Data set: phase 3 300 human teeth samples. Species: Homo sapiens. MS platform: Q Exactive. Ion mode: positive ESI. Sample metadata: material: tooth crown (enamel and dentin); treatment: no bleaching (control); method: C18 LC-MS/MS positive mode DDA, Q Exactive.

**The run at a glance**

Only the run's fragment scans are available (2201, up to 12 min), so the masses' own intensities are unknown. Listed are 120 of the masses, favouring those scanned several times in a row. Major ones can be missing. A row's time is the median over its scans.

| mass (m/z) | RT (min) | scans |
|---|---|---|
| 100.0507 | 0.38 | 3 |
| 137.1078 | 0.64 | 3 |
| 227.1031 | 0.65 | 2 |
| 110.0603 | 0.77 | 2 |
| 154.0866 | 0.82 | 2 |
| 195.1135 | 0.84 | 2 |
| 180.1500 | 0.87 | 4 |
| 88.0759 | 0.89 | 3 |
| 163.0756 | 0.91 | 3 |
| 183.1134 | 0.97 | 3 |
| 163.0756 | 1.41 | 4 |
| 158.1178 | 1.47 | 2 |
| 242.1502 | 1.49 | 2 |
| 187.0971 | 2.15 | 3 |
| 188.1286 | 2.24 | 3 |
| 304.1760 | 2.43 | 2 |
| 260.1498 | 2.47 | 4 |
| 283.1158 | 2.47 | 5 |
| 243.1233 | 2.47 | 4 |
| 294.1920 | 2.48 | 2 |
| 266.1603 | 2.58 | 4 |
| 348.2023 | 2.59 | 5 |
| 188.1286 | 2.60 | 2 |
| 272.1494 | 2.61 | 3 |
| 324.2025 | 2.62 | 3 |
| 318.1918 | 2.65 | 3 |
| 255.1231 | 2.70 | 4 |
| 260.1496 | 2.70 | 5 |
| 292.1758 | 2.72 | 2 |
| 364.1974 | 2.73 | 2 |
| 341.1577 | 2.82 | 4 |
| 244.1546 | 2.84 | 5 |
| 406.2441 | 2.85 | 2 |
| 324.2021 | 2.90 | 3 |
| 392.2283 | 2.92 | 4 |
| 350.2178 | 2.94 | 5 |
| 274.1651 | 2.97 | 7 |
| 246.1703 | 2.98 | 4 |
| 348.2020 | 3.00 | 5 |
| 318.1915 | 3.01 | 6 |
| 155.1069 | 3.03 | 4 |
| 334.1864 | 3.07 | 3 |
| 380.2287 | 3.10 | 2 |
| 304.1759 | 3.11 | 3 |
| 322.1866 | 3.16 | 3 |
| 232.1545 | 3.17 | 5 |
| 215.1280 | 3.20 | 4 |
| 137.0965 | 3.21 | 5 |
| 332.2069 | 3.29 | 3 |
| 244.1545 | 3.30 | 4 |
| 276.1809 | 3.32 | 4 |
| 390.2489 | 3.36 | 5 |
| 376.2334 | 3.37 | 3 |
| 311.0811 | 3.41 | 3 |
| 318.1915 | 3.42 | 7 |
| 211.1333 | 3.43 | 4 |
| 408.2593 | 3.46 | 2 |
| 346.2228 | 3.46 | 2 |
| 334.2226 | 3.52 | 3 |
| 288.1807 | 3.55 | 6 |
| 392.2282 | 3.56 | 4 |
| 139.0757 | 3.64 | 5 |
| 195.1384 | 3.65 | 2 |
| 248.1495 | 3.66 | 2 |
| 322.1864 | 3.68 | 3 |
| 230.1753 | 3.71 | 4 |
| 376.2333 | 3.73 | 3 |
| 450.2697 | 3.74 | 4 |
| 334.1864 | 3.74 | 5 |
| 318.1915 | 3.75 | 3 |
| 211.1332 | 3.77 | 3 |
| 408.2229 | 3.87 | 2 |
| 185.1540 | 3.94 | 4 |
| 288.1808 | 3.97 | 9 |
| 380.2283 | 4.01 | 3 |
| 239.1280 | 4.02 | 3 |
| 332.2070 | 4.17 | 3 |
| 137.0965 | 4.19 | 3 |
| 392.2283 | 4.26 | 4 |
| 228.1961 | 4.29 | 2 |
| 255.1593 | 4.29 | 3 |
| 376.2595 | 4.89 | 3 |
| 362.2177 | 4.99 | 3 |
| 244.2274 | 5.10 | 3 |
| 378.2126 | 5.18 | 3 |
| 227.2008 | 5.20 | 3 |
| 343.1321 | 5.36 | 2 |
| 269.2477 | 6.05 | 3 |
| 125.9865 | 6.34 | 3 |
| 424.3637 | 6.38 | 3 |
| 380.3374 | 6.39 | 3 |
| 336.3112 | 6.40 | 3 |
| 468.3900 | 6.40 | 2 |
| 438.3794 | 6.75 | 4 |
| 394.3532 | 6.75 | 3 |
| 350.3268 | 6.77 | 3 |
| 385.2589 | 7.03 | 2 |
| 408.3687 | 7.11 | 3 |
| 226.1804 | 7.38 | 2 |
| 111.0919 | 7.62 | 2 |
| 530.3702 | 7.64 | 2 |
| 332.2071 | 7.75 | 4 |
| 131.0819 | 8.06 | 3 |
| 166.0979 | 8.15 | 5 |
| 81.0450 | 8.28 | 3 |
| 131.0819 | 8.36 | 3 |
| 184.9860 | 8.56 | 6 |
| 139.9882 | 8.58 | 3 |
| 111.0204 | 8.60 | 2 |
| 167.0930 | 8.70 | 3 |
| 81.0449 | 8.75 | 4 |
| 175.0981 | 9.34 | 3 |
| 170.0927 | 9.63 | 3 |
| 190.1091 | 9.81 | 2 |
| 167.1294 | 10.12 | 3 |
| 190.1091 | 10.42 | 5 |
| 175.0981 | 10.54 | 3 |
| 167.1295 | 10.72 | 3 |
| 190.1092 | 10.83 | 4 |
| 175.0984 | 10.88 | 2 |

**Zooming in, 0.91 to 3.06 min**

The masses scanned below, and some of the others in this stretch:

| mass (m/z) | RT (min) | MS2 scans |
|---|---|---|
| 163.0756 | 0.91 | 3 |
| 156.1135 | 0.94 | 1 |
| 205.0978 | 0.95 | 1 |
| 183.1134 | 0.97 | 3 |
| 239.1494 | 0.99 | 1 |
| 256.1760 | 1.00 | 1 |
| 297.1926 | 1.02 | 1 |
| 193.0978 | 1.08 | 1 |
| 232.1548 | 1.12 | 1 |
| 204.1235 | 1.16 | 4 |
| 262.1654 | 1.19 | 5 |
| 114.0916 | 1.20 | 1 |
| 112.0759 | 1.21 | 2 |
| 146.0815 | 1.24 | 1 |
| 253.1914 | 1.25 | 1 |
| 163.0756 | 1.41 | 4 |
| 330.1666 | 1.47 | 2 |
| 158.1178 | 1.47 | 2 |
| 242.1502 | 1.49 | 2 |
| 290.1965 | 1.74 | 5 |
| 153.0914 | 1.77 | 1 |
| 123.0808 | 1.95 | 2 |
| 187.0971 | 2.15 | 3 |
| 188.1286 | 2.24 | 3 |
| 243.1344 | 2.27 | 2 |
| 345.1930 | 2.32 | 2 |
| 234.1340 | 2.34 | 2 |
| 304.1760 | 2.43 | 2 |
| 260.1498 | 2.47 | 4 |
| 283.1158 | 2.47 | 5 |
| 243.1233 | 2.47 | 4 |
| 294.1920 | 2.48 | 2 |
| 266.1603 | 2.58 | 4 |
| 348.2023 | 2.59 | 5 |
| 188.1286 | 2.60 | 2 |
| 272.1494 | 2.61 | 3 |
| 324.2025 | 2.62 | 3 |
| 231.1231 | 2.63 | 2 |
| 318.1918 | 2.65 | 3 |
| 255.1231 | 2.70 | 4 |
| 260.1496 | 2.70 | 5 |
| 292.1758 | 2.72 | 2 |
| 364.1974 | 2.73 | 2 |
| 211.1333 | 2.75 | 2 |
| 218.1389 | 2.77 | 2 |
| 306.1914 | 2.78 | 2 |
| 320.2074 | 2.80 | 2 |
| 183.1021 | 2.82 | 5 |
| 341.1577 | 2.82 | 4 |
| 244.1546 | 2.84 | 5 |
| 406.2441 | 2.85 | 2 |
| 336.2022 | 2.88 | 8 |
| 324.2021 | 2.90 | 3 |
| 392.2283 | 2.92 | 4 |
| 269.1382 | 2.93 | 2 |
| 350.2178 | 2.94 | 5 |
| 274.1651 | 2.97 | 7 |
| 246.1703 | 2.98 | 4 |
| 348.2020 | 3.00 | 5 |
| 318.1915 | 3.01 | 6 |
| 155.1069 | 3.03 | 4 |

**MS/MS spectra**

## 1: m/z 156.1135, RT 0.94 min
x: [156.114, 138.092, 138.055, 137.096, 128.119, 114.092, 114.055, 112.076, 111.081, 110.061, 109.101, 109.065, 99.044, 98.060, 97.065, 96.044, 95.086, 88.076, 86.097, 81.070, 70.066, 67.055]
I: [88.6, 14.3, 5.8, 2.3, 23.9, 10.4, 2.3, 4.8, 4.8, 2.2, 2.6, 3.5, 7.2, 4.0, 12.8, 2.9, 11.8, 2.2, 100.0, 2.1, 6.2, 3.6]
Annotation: C7H14N3O+; most likely C7H13N3O as [M+H]+. No structure assigned. Class: Carboxylic acids and derivatives.
Peak assignments: 70.066 C4H8N+ (C3H6N2O lost); 86.097 C5H12N+ (C2H2N2O lost); 97.065 C6H9O+ (CH5N3 lost); 112.076 C6H10NO+ (CH4N2 lost); 114.092 C6H12NO+ (CH2N2 lost); 128.119 C6H14N3+ (CO lost); 156.114 C7H14N3O+ (precursor)
Candidates for C7H13N3O [M+H]+, with the chance of each: 2-amino-4,4-diethyl-1H-imidazol-5-one, CCC1(CC)N=C(N)NC1=O (0.18); 2-amino-4-butyl-1,4-dihydroimidazol-5-one, CCCCC1N=C(N)NC1=O (0.14); 2-amino-4-(2-methylpropyl)-1,4-dihydroimidazol-5-one, CC(C)CC1N=C(N)NC1=O (0.10); something else (0.58)

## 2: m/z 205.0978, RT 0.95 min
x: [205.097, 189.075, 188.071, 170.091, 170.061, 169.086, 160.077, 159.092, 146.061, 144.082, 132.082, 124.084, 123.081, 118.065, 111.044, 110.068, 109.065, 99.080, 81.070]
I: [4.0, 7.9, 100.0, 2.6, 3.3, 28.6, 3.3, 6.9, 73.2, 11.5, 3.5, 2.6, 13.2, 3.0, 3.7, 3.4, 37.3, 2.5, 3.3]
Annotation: C11H12N2O2, [M+H]+: Tryptophan or an isomer (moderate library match). c1cccc2[nH]cc(CC(N)C(=O)O)c12 Ambiguous: O=C(O)CNCc1c[nH]c2ccccc12 fits too. Belongs to Indoles and derivatives.
Peak assignments: 118.065 C8H8N+ (C3H5NO2 lost); 132.082 C9H10N+ (C2H3NO2 lost); 144.082 C10H10N+ (CH3NO2 lost); 146.061 C9H8NO+ (C2H5NO lost); 159.092 C10H11N2+ (CH2O2 lost); 160.077 C10H10NO+ (CH3NO lost); 170.061 C11H8NO+ (H2O + NH3 lost); 188.071 C11H10NO2+ (NH3 lost); 205.097 C11H13N2O2+ (precursor)

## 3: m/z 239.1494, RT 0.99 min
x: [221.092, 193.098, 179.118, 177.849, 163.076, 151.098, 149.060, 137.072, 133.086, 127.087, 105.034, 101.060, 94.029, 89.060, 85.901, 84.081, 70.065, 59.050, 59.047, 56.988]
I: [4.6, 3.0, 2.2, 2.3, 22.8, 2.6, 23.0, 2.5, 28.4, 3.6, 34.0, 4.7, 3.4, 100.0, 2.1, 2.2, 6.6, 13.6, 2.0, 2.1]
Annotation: C10H23O6+; most likely C10H22O6 as [M+H]+. No structure assigned. Class: Organooxygen compounds.
Peak assignments: 59.050 C3H7O+ (C7H16O5 lost); 89.060 C4H9O2+ (C6H14O4 lost); 101.060 C5H9O2+; 105.034 C7H5O+; 133.086 C6H13O3+ (C4H10O3 lost)

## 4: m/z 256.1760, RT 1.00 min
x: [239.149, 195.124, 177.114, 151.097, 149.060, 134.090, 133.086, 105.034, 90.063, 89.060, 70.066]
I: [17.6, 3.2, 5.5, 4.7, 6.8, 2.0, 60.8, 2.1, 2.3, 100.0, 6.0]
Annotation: Elutes with scan 3, and the two masses fit one molecule, C10H22O6, as [M+H]+ there and [M+NH4]+ here. Likely pentaethylene glycol, OCCOCCOCCOCCOCCO (C10H22O6, [M+NH4]+). Class: Organooxygen compounds.
Peak assignments: 89.060 C4H9O2+ (*CCOCCO); 133.086 C6H13O3+ (*CCOCCOCCO); 151.097 C6H15O4+ (*OCCOCCOCCO); 239.149 C10H23O6+ (NH3 lost)
Candidates for C10H22O6 [M+NH4]+, with the chance of each: pentaethylene glycol, OCCOCCOCCOCCOCCO (0.90); something else (0.10)

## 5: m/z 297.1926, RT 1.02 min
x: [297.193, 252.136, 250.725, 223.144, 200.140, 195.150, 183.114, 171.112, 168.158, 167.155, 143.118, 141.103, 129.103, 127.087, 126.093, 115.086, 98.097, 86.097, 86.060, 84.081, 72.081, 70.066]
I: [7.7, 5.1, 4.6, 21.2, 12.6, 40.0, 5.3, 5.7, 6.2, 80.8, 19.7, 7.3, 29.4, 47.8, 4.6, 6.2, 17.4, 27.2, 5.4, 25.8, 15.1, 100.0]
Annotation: C14H25N4O3+; most likely C14H24N4O3 as [M+H]+. No structure assigned. Class: Carboxylic acids and derivatives.
Peak assignments: 70.066 C4H8N+; 72.081 C4H10N+; 84.081 C5H10N+; 86.060 C4H8NO+; 86.097 C5H12N+; 98.097 C6H12N+ (C8H13N3O3 lost); 115.086 C5H11N2O+ (C9H14N2O2 lost); 127.087 C6H11N2O+ (C8H14N2O2 lost); 129.103 C6H13N2O+ (C8H12N2O2 lost); 141.103 C7H13N2O+ (C7H12N2O2 lost); 143.118 C7H15N2O+ (C7H10N2O2 lost); 167.155 C10H19N2+ (C4H6N2O3 lost); 171.112 C8H15N2O2+ (C6H10N2O lost); 183.114 C9H15N2O2+ (C5H10N2O lost); 195.150 C11H19N2O+ (C3H6N2O2 lost); 200.140 C9H18N3O2+ (C5H7NO lost); 223.144 C12H19N2O2+ (C2H6N2O lost); 252.136 C12H18N3O3+ (C2H7N lost); 297.193 C14H25N4O3+ (precursor)

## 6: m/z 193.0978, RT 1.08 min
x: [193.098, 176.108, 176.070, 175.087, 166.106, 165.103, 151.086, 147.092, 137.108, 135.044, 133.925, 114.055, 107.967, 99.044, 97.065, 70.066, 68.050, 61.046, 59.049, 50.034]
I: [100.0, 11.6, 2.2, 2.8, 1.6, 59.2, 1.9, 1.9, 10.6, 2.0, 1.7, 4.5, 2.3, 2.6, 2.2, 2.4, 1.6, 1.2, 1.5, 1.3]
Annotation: Ion formula probably C10H13N2O2+.
Peak assignments: 99.044 C5H7O2+ (C5H6N2 lost); 114.055 C5H8NO2+ (C5H5N lost); 137.108 C8H13N2+ (C2O2 lost); 165.103 C9H13N2O+ (CO lost); 175.087 C10H11N2O+ (H2O lost); 193.098 C10H13N2O2+ (precursor)
Candidates, with the chance of each: O=C1C2CCCN2C(=O)C2=CCCN12 as [M+H]+ (in silico) (0.13); Pelopurin A, O=C1C2CCCN2C(=O)C2(O)CCCN12 as [M+H-H2O]+ (0.04); something else (0.83)

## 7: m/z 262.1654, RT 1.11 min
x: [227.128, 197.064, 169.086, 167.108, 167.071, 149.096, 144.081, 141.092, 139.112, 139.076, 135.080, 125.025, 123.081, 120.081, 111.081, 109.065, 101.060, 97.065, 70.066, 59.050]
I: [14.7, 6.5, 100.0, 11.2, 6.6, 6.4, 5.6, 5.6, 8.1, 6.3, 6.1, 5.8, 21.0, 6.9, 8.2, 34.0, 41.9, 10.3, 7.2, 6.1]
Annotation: C12H24NO5+; most likely C12H20O5 as [M+NH4]+. No structure assigned.
Peak assignments: 59.050 C3H7O+; 97.065 C6H9O+ (C6H15NO4 lost); 101.060 C5H9O2+ (C7H15NO3 lost); 109.065 C7H9O+; 111.081 C7H11O+ (C5H13NO4 lost); 135.080 C9H11O+; 139.076 C8H11O2+; 139.112 C9H15O+ (C3H9NO4 lost); 141.092 C8H13O2+ (C4H11NO3 lost); 149.096 C10H13O+; 167.071 C9H11O3+; 167.108 C10H15O2+; 169.086 C9H13O3+; 227.128 C12H19O4+ (H2O + NH3 lost)

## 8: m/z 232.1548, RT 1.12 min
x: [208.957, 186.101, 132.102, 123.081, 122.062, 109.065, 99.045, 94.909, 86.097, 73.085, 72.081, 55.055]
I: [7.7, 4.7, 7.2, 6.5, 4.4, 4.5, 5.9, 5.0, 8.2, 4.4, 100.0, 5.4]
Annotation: Ion formula C11H22NO4+; adduct and structure open. Class: Carboxylic acids and derivatives.
Peak assignments: 55.055 C4H7+ (C7H15NO4 lost); 72.081 C4H10N+ (C7H12O4 lost); 86.097 C5H12N+ (C6H10O4 lost); 99.045 C5H7O2+ (C6H15NO2 lost); 109.065 C7H9O+; 132.102 C6H14NO2+ (C5H8O2 lost)

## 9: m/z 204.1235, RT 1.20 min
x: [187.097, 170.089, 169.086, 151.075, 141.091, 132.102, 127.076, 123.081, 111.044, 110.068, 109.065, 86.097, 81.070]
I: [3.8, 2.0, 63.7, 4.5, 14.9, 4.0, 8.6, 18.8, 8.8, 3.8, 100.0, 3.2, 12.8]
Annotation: Ion formula C9H18NO4+; adduct and structure open. Class: Lactones.
Peak assignments: 81.070 C6H9+ (C3H9NO4 lost); 109.065 C7H9O+; 111.044 C6H7O2+; 127.076 C7H11O2+ (C2H7NO2 lost); 141.091 C8H13O2+ (CH5NO2 lost); 151.075 C9H11O2+ (2 H2O + NH3 lost); 169.086 C9H13O3+ (H2O + NH3 lost)

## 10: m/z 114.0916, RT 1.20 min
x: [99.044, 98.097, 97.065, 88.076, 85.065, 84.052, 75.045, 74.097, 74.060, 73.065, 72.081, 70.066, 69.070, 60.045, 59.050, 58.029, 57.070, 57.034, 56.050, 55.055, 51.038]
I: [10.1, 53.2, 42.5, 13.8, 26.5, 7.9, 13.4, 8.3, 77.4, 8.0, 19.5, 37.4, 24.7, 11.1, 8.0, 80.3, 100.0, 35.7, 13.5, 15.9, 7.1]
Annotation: Ion formula C6H12NO+; adduct and structure open.
Peak assignments: 55.055 C4H7+ (C2H5NO lost); 56.050 C3H6N+ (C3H6O lost); 57.034 C3H5O+ (C3H7N lost); 57.070 C4H9+ (C2H3NO lost); 58.029 C2H4NO+ (C4H8 lost); 59.050 C3H7O+ (C3H5N lost); 60.045 C2H6NO+ (C4H6 lost); 69.070 C5H9+ (CH3NO lost); 70.066 C4H8N+ (C2H4O lost); 72.081 C4H10N+ (C2H2O lost); 73.065 C4H9O+ (C2H3N lost); 74.060 C3H8NO+ (C3H4 lost); 85.065 C5H9O+ (CH3N lost); 88.076 C4H10NO+ (C2H2 lost); 97.065 C6H9O+ (NH3 lost)

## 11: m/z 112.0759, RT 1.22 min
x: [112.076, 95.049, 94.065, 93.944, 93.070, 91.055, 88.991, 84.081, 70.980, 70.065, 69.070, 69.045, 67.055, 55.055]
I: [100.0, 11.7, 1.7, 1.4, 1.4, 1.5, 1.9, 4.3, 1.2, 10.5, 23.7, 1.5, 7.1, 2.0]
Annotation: Ion formula C6H10NO+; adduct and structure open.
Peak assignments: 55.055 C4H7+ (C2H3NO lost); 67.055 C5H7+ (CH3NO lost); 69.070 C5H9+ (HNCO lost); 70.065 C4H8N+ (C2H2O lost); 84.081 C5H10N+ (CO lost); 94.065 C6H8N+ (H2O lost); 95.049 C6H7O+ (NH3 lost); 112.076 C6H10NO+ (precursor)

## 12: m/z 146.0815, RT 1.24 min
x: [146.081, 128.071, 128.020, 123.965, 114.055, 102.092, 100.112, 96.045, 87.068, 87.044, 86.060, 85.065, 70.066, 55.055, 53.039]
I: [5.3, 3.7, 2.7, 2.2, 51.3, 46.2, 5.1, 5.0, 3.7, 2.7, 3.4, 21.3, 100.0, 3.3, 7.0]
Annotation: C6H12NO3+; most likely C6H11NO3 as [M+H]+. No structure assigned.
Peak assignments: 53.039 C4H5+ (C2H7NO3 lost); 70.066 C4H8N+ (C2H4O3 lost); 85.065 C5H9O+ (CH3NO2 lost); 96.045 C5H6NO+; 102.092 C5H12NO+ (CO2 lost); 114.055 C5H8NO2+ (CH4O lost); 146.081 C6H12NO3+ (precursor)

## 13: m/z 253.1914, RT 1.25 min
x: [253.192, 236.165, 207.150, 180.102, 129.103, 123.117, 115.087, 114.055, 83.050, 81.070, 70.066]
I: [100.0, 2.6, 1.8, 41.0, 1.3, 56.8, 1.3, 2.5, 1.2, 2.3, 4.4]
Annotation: C14H25N2O2+; most likely C14H24N2O2 as [M+H]+. No structure assigned.
Peak assignments: 70.066 C4H8N+ (C10H17NO2 lost); 81.070 C6H9+ (C8H16N2O2 lost); 114.055 C5H8NO2+ (C9H17N lost); 123.117 C9H15+ (C5H10N2O2 lost); 180.102 C10H14NO2+ (C4H11N lost); 236.165 C14H22NO2+ (NH3 lost); 253.192 C14H25N2O2+ (precursor)
Candidates for C14H24N2O2 [M+H]+, with the chance of each: 1-(2,2,6,6-tetramethylpiperidin-4-yl)piperidine-2,6-dione, CC1(C)CC(N2C(=O)CCCC2=O)CC(C)(C)N1 (0.13); CC1CC(=O)N(C2CC(C)(C)NC(C)(C)C2)C1=O (0.12); something else (0.75)

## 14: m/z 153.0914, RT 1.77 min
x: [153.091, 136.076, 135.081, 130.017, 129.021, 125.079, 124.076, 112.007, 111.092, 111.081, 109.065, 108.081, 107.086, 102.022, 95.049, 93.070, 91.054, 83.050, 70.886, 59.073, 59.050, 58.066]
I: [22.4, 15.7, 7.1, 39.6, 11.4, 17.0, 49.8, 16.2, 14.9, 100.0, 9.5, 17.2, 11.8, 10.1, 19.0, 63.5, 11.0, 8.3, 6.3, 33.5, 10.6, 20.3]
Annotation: Ion formula C9H13O2+; adduct and structure open.

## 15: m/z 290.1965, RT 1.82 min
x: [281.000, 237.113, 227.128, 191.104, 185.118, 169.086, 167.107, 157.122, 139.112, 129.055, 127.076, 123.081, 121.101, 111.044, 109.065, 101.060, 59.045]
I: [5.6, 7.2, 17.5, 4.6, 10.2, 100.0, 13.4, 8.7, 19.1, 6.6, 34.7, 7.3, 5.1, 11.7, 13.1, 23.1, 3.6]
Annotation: Ion formula probably C14H28NO5+.
Peak assignments: 101.060 C5H9O2+ (C9H19NO3 lost); 109.065 C7H9O+; 111.044 C6H7O2+; 121.101 C9H13+; 127.076 C7H11O2+ (C7H17NO3 lost); 129.055 C6H9O3+ (C8H19NO2 lost); 139.112 C9H15O+ (C5H13NO4 lost); 157.122 C9H17O2+ (C5H11NO3 lost); 185.118 C10H17O3+ (C4H11NO2 lost); 227.128 C12H19O4+

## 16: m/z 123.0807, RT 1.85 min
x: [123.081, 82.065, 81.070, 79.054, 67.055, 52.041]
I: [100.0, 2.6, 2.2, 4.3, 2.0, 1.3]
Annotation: C8H11O+; most likely C8H10O as [M+H]+. No structure assigned.
Peak assignments: 67.055 C5H7+ (C3H4O lost); 79.054 C6H7+ (C2H4O lost); 81.070 C6H9+ (C2H2O lost)
Candidates for C8H10O [M+H]+, with the chance of each: bicyclo[3.1.1]hept-3-ene-2-carbaldehyde, O=CC1C=CC2CC1C2 (0.09); 3-ethenylhexa-3,5-dienal, C=CC=C(C=C)CC=O (0.06); octa-4,6,7-trienal, C=C=CC=CCCC=O (0.06); something else (0.79)

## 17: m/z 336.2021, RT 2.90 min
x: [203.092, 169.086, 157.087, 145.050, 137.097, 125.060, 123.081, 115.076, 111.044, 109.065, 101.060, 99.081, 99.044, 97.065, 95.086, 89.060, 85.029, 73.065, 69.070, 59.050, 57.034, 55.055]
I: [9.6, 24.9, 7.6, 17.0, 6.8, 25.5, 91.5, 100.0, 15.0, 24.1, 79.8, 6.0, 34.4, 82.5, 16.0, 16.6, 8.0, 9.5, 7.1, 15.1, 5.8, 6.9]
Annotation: C15H30NO7+; most likely C15H26O7 as [M+NH4]+. No structure assigned.
Peak assignments: 55.055 C4H7+; 57.034 C3H5O+; 59.050 C3H7O+; 69.070 C5H9+; 73.065 C4H9O+; 85.029 C4H5O2+; 89.060 C4H9O2+; 95.086 C7H11+; 97.065 C6H9O+; 99.044 C5H7O2+; 99.081 C6H11O+; 101.060 C5H9O2+; 109.065 C7H9O+; 111.044 C6H7O2+; 115.076 C6H11O2+; 125.060 C7H9O2+; 137.097 C9H13O+; 145.050 C6H9O4+ (C9H21NO3 lost); 157.087 C8H13O3+ (C7H17NO4 lost); 169.086 C9H13O3+; 203.092 C9H15O5+ (C6H15NO2 lost)

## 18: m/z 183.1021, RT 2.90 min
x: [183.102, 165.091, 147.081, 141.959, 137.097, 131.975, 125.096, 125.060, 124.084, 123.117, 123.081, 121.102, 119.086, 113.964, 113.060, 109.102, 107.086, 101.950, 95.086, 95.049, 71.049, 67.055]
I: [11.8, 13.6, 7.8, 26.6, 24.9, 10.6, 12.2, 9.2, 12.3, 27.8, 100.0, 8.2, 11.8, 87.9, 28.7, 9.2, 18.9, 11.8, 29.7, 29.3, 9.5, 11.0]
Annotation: C10H15O3+; most likely C10H14O3 as [M+H]+. No structure assigned.
Peak assignments: 67.055 C5H7+ (C5H8O3 lost); 71.049 C4H7O+ (C6H8O2 lost); 95.049 C6H7O+ (C4H8O2 lost); 95.086 C7H11+ (C3H4O3 lost); 107.086 C8H11+ (C2H4O3 lost); 109.102 C8H13+ (C2H2O3 lost); 113.060 C6H9O2+ (C4H6O lost); 119.086 C9H11+ (CH2O2 + H2O lost); 121.102 C9H13+ (CH2O3 lost); 125.060 C7H9O2+ (C3H6O lost); 125.096 C8H13O+ (C2H2O2 lost); 137.097 C9H13O+ (CH2O2 lost); 147.081 C10H11O+ (2 H2O lost); 165.091 C10H13O2+ (H2O lost); 183.102 C10H15O3+ (precursor)

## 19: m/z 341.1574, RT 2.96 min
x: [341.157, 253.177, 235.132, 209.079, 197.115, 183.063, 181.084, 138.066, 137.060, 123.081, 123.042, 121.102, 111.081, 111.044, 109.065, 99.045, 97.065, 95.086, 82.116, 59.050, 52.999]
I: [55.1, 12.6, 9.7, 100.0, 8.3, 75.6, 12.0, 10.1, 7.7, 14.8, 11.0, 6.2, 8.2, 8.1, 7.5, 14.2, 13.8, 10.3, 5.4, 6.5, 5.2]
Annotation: C15H26NaO7+; most likely C15H26O7 as [M+Na]+. No structure assigned.
Peak assignments: 52.999 CH2NaO+; 59.050 C3H7O+; 95.086 C7H11+; 97.065 C6H9O+; 99.045 C5H7O2+; 109.065 C7H9O+; 111.044 C6H7O2+; 111.081 C7H11O+; 121.102 C9H13+; 123.042 C5H8NaO2+; 137.060 C8H9O2+; 181.084 C8H14NaO3+ (C7H12O4 lost); 183.063 C7H12NaO4+ (C8H14O3 lost); 197.115 C9H18NaO3+ (C6H8O4 lost); 209.079 C9H14NaO4+ (C6H12O3 lost); 235.132 C12H20NaO3+ (C3H6O4 lost); 253.177 C13H26NaO3+ (C2O4 lost); 341.157 C15H26NaO7+ (precursor)

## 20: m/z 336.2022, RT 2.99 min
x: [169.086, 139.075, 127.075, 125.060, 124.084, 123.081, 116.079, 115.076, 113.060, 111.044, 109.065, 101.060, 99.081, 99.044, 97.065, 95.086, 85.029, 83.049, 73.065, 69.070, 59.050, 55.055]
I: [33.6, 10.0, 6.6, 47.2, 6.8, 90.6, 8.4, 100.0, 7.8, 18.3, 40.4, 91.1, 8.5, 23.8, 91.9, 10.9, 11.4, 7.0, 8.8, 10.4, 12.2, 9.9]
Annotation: C15H30NO7+; most likely C15H26O7 as [M+NH4]+. No structure assigned.
Peak assignments: 55.055 C4H7+; 59.050 C3H7O+; 69.070 C5H9+; 73.065 C4H9O+; 83.049 C5H7O+; 85.029 C4H5O2+; 95.086 C7H11+; 97.065 C6H9O+; 99.044 C5H7O2+; 99.081 C6H11O+; 101.060 C5H9O2+; 109.065 C7H9O+; 111.044 C6H7O2+; 113.060 C6H9O2+; 115.076 C6H11O2+; 125.060 C7H9O2+; 127.075 C7H11O2+; 139.075 C8H11O2+; 169.086 C9H13O3+

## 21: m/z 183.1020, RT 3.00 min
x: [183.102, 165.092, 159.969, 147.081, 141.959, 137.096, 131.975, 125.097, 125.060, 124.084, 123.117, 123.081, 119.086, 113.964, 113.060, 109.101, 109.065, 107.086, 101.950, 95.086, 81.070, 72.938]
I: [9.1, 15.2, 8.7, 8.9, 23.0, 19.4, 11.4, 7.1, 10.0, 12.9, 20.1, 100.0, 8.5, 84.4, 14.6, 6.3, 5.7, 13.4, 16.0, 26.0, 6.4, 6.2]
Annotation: C10H15O3+; most likely C10H14O3 as [M+H]+. No structure assigned.
Peak assignments: 81.070 C6H9+ (C4H6O3 lost); 95.086 C7H11+ (C3H4O3 lost); 107.086 C8H11+ (C2H4O3 lost); 109.065 C7H9O+ (C3H6O2 lost); 109.101 C8H13+ (C2H2O3 lost); 113.060 C6H9O2+ (C4H6O lost); 119.086 C9H11+ (CH2O2 + H2O lost); 125.060 C7H9O2+ (C3H6O lost); 125.097 C8H13O+ (C2H2O2 lost); 137.096 C9H13O+ (CH2O2 lost); 147.081 C10H11O+ (2 H2O lost); 165.092 C10H13O2+ (H2O lost); 183.102 C10H15O3+ (precursor)

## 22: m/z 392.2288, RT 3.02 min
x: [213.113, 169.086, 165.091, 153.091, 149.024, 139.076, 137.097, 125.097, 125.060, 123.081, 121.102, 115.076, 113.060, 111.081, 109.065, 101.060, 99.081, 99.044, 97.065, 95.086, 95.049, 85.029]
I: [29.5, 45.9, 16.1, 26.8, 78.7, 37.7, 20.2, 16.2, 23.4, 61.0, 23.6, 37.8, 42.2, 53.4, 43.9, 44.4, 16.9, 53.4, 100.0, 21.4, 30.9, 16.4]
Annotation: C18H34NO8+; most likely C18H30O8 as [M+NH4]+. No structure assigned.
Peak assignments: 85.029 C4H5O2+; 95.049 C6H7O+; 95.086 C7H11+; 97.065 C6H9O+; 99.044 C5H7O2+; 99.081 C6H11O+; 101.060 C5H9O2+; 109.065 C7H9O+; 111.081 C7H11O+; 113.060 C6H9O2+; 115.076 C6H11O2+; 121.102 C9H13+; 125.060 C7H9O2+; 125.097 C8H13O+; 137.097 C9H13O+; 139.076 C8H11O2+; 149.024 C8H5O3+; 153.091 C9H13O2+; 165.091 C10H13O2+; 169.086 C9H13O3+; 213.113 C11H17O4+ (C7H17NO4 lost)

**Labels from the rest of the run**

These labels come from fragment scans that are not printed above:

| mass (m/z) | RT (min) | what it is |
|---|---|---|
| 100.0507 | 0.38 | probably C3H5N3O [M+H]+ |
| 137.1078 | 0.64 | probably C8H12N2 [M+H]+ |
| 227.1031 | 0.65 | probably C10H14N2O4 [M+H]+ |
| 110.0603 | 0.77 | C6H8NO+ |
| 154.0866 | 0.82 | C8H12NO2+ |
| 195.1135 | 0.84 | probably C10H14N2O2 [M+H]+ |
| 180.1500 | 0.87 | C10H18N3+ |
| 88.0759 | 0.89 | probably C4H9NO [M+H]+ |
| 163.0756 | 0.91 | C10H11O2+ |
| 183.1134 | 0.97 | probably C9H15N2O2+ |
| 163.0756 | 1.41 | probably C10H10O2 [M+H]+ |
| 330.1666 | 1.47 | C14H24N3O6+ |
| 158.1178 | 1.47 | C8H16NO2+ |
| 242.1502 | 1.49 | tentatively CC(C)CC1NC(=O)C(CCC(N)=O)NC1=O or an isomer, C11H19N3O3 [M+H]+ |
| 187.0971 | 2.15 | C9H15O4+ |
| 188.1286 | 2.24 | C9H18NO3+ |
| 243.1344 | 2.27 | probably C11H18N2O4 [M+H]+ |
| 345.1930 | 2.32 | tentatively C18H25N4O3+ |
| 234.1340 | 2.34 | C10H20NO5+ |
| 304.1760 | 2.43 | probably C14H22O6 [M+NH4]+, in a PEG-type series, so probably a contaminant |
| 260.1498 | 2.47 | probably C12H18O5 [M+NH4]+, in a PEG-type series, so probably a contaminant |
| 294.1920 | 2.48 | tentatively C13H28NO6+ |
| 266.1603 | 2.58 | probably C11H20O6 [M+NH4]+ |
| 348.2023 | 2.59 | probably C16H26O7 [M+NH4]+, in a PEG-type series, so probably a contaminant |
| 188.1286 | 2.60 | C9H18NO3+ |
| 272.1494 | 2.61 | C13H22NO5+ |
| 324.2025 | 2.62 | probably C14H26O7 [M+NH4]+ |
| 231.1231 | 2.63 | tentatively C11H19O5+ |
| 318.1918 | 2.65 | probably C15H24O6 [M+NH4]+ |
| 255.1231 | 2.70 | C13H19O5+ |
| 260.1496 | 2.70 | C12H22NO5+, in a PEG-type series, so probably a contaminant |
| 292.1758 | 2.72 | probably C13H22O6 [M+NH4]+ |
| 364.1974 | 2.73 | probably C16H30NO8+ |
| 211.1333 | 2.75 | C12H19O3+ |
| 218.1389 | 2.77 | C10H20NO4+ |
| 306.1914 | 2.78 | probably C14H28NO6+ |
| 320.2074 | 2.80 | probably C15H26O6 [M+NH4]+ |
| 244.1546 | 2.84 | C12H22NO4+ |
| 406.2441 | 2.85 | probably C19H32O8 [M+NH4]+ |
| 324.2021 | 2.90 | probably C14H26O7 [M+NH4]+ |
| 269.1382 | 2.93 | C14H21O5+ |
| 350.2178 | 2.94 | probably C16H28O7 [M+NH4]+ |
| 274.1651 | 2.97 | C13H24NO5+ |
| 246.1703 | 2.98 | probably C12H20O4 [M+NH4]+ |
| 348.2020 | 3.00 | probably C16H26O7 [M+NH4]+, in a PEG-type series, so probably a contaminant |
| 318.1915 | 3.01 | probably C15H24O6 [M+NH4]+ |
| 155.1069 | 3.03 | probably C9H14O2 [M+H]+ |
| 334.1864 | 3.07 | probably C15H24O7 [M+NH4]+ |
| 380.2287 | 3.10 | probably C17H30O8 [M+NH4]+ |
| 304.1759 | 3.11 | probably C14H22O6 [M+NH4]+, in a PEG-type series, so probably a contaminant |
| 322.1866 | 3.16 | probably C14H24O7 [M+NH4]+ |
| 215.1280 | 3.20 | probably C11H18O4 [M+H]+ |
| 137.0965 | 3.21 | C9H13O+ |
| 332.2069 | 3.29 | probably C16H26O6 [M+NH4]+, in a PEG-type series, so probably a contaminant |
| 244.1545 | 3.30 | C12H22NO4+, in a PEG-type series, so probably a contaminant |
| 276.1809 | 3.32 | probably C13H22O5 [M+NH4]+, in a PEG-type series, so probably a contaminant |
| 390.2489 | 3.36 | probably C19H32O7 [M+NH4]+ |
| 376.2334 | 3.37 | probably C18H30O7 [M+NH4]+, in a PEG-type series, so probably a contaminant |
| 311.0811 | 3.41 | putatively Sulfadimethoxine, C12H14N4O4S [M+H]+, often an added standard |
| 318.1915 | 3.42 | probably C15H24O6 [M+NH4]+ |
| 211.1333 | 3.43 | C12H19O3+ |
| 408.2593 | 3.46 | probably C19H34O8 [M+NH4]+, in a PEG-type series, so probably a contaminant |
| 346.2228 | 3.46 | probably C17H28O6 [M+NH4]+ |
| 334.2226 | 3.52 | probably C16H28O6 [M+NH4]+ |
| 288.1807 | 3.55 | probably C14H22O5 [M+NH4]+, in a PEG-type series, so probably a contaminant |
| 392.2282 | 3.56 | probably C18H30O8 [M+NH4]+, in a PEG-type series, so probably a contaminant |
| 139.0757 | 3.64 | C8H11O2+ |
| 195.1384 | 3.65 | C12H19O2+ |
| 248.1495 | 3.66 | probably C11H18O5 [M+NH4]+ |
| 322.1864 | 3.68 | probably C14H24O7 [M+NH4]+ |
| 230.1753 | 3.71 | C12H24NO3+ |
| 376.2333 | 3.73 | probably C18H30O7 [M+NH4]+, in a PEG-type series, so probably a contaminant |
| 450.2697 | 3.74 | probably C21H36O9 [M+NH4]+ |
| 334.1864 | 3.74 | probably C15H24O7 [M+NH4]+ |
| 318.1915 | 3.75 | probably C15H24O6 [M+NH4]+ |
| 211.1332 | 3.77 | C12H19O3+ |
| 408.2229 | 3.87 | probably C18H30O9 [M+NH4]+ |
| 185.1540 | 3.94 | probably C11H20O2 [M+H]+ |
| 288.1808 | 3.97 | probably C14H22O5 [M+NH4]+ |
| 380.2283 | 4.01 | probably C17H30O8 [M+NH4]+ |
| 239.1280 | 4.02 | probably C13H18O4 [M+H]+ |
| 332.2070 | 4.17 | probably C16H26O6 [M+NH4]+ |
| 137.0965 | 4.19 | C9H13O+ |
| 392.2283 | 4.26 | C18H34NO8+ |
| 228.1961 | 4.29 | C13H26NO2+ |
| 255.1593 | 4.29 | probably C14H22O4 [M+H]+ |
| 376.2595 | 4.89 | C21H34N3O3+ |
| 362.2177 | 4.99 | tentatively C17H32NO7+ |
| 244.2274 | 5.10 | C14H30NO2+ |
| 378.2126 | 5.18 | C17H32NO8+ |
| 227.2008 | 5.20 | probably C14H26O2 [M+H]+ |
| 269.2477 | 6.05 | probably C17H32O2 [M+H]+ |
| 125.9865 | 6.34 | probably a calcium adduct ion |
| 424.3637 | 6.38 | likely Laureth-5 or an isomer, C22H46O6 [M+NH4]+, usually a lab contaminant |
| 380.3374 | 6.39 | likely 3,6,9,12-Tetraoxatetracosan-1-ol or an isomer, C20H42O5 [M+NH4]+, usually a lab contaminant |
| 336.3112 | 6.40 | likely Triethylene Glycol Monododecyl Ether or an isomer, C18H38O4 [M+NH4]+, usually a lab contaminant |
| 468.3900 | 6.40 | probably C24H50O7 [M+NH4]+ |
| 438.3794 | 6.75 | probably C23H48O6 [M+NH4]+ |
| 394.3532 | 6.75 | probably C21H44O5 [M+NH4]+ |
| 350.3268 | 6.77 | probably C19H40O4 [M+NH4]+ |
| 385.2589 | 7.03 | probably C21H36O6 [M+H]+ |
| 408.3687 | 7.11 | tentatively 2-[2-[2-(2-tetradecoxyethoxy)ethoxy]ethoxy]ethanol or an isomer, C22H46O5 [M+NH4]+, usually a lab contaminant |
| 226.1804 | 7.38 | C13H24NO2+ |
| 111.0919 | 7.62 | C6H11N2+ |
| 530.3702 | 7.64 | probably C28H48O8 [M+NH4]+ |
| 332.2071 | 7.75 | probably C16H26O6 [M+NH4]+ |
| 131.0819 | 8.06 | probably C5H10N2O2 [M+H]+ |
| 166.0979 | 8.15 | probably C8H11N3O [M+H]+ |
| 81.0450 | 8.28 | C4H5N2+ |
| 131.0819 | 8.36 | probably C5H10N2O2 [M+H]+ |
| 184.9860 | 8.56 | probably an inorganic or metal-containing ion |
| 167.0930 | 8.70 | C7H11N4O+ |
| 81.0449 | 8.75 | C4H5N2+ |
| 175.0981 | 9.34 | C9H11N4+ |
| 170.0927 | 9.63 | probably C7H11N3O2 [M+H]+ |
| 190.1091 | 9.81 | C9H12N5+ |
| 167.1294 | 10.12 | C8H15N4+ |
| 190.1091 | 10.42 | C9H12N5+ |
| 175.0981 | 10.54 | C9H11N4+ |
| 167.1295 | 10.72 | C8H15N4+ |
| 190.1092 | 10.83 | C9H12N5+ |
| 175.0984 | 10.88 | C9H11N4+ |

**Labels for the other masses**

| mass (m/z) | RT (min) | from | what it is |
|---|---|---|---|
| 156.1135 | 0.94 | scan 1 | probably C7H13N3O [M+H]+ |
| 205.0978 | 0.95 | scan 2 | tentatively Tryptophan or an isomer, C11H12N2O2 [M+H]+ |
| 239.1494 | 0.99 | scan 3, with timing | probably [M+H]+ of the molecule that gives 256.1760 (likely pentaethylene glycol), usually a lab contaminant |
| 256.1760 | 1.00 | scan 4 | likely pentaethylene glycol, C10H22O6 [M+NH4]+, usually a lab contaminant |
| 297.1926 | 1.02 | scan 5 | probably C14H24N4O3 [M+H]+ |
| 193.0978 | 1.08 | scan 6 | tentatively C10H13N2O2+ |
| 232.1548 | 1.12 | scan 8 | C11H22NO4+ |
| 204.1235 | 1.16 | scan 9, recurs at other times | C9H18NO4+ (perhaps background, or a peak's tail) |
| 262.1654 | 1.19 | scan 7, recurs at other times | probably C12H20O5 [M+NH4]+ (perhaps background, or a peak's tail) |
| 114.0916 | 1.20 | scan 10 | C6H12NO+ |
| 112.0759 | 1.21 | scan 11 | C6H10NO+ |
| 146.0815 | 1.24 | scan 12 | probably C6H11NO3 [M+H]+ |
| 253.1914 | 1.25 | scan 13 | probably C14H24N2O2 [M+H]+ |
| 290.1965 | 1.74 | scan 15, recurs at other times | tentatively C14H28NO5+ (perhaps background, or a peak's tail) |
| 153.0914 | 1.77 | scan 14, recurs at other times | probably C9H13O2+ (perhaps background, or a peak's tail) |
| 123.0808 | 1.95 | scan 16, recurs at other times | probably C8H10O [M+H]+ (perhaps background, or a peak's tail) |
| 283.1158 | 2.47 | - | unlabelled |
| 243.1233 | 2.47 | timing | probably [M+H]+ of the molecule that gives 260.1498 (C12H18O5), in a PEG-type series, so probably a contaminant |
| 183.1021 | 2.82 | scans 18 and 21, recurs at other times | probably C10H14O3 [M+H]+ (perhaps background, or a peak's tail) |
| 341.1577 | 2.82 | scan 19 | probably C15H26O7 [M+Na]+ |
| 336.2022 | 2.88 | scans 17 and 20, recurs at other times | probably C15H26O7 [M+NH4]+ (perhaps background, or a peak's tail) |
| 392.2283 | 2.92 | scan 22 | probably C18H30O8 [M+NH4]+, in a PEG-type series, so probably a contaminant |
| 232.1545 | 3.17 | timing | probably [M+NH4]+ of the molecule that gives 215.1280 (C11H18O4) |
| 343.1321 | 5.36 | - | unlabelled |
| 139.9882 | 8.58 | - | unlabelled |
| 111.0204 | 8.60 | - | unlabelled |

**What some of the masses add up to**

- At 1.00 min, 2 masses probably come from one molecule, likely pentaethylene glycol (C10H22O6), usually a lab contaminant: 256.1760 [M+NH4]+ and 239.1494 [M+H]+.
- At 2.47 min, 2 masses probably come from one molecule, C12H18O5, in a PEG-type series, so probably a contaminant: 260.1498 [M+NH4]+ and 243.1233 [M+H]+.
- At 3.20 min, 2 masses probably come from one molecule, C11H18O4: 215.1280 [M+H]+ and 232.1545 [M+NH4]+.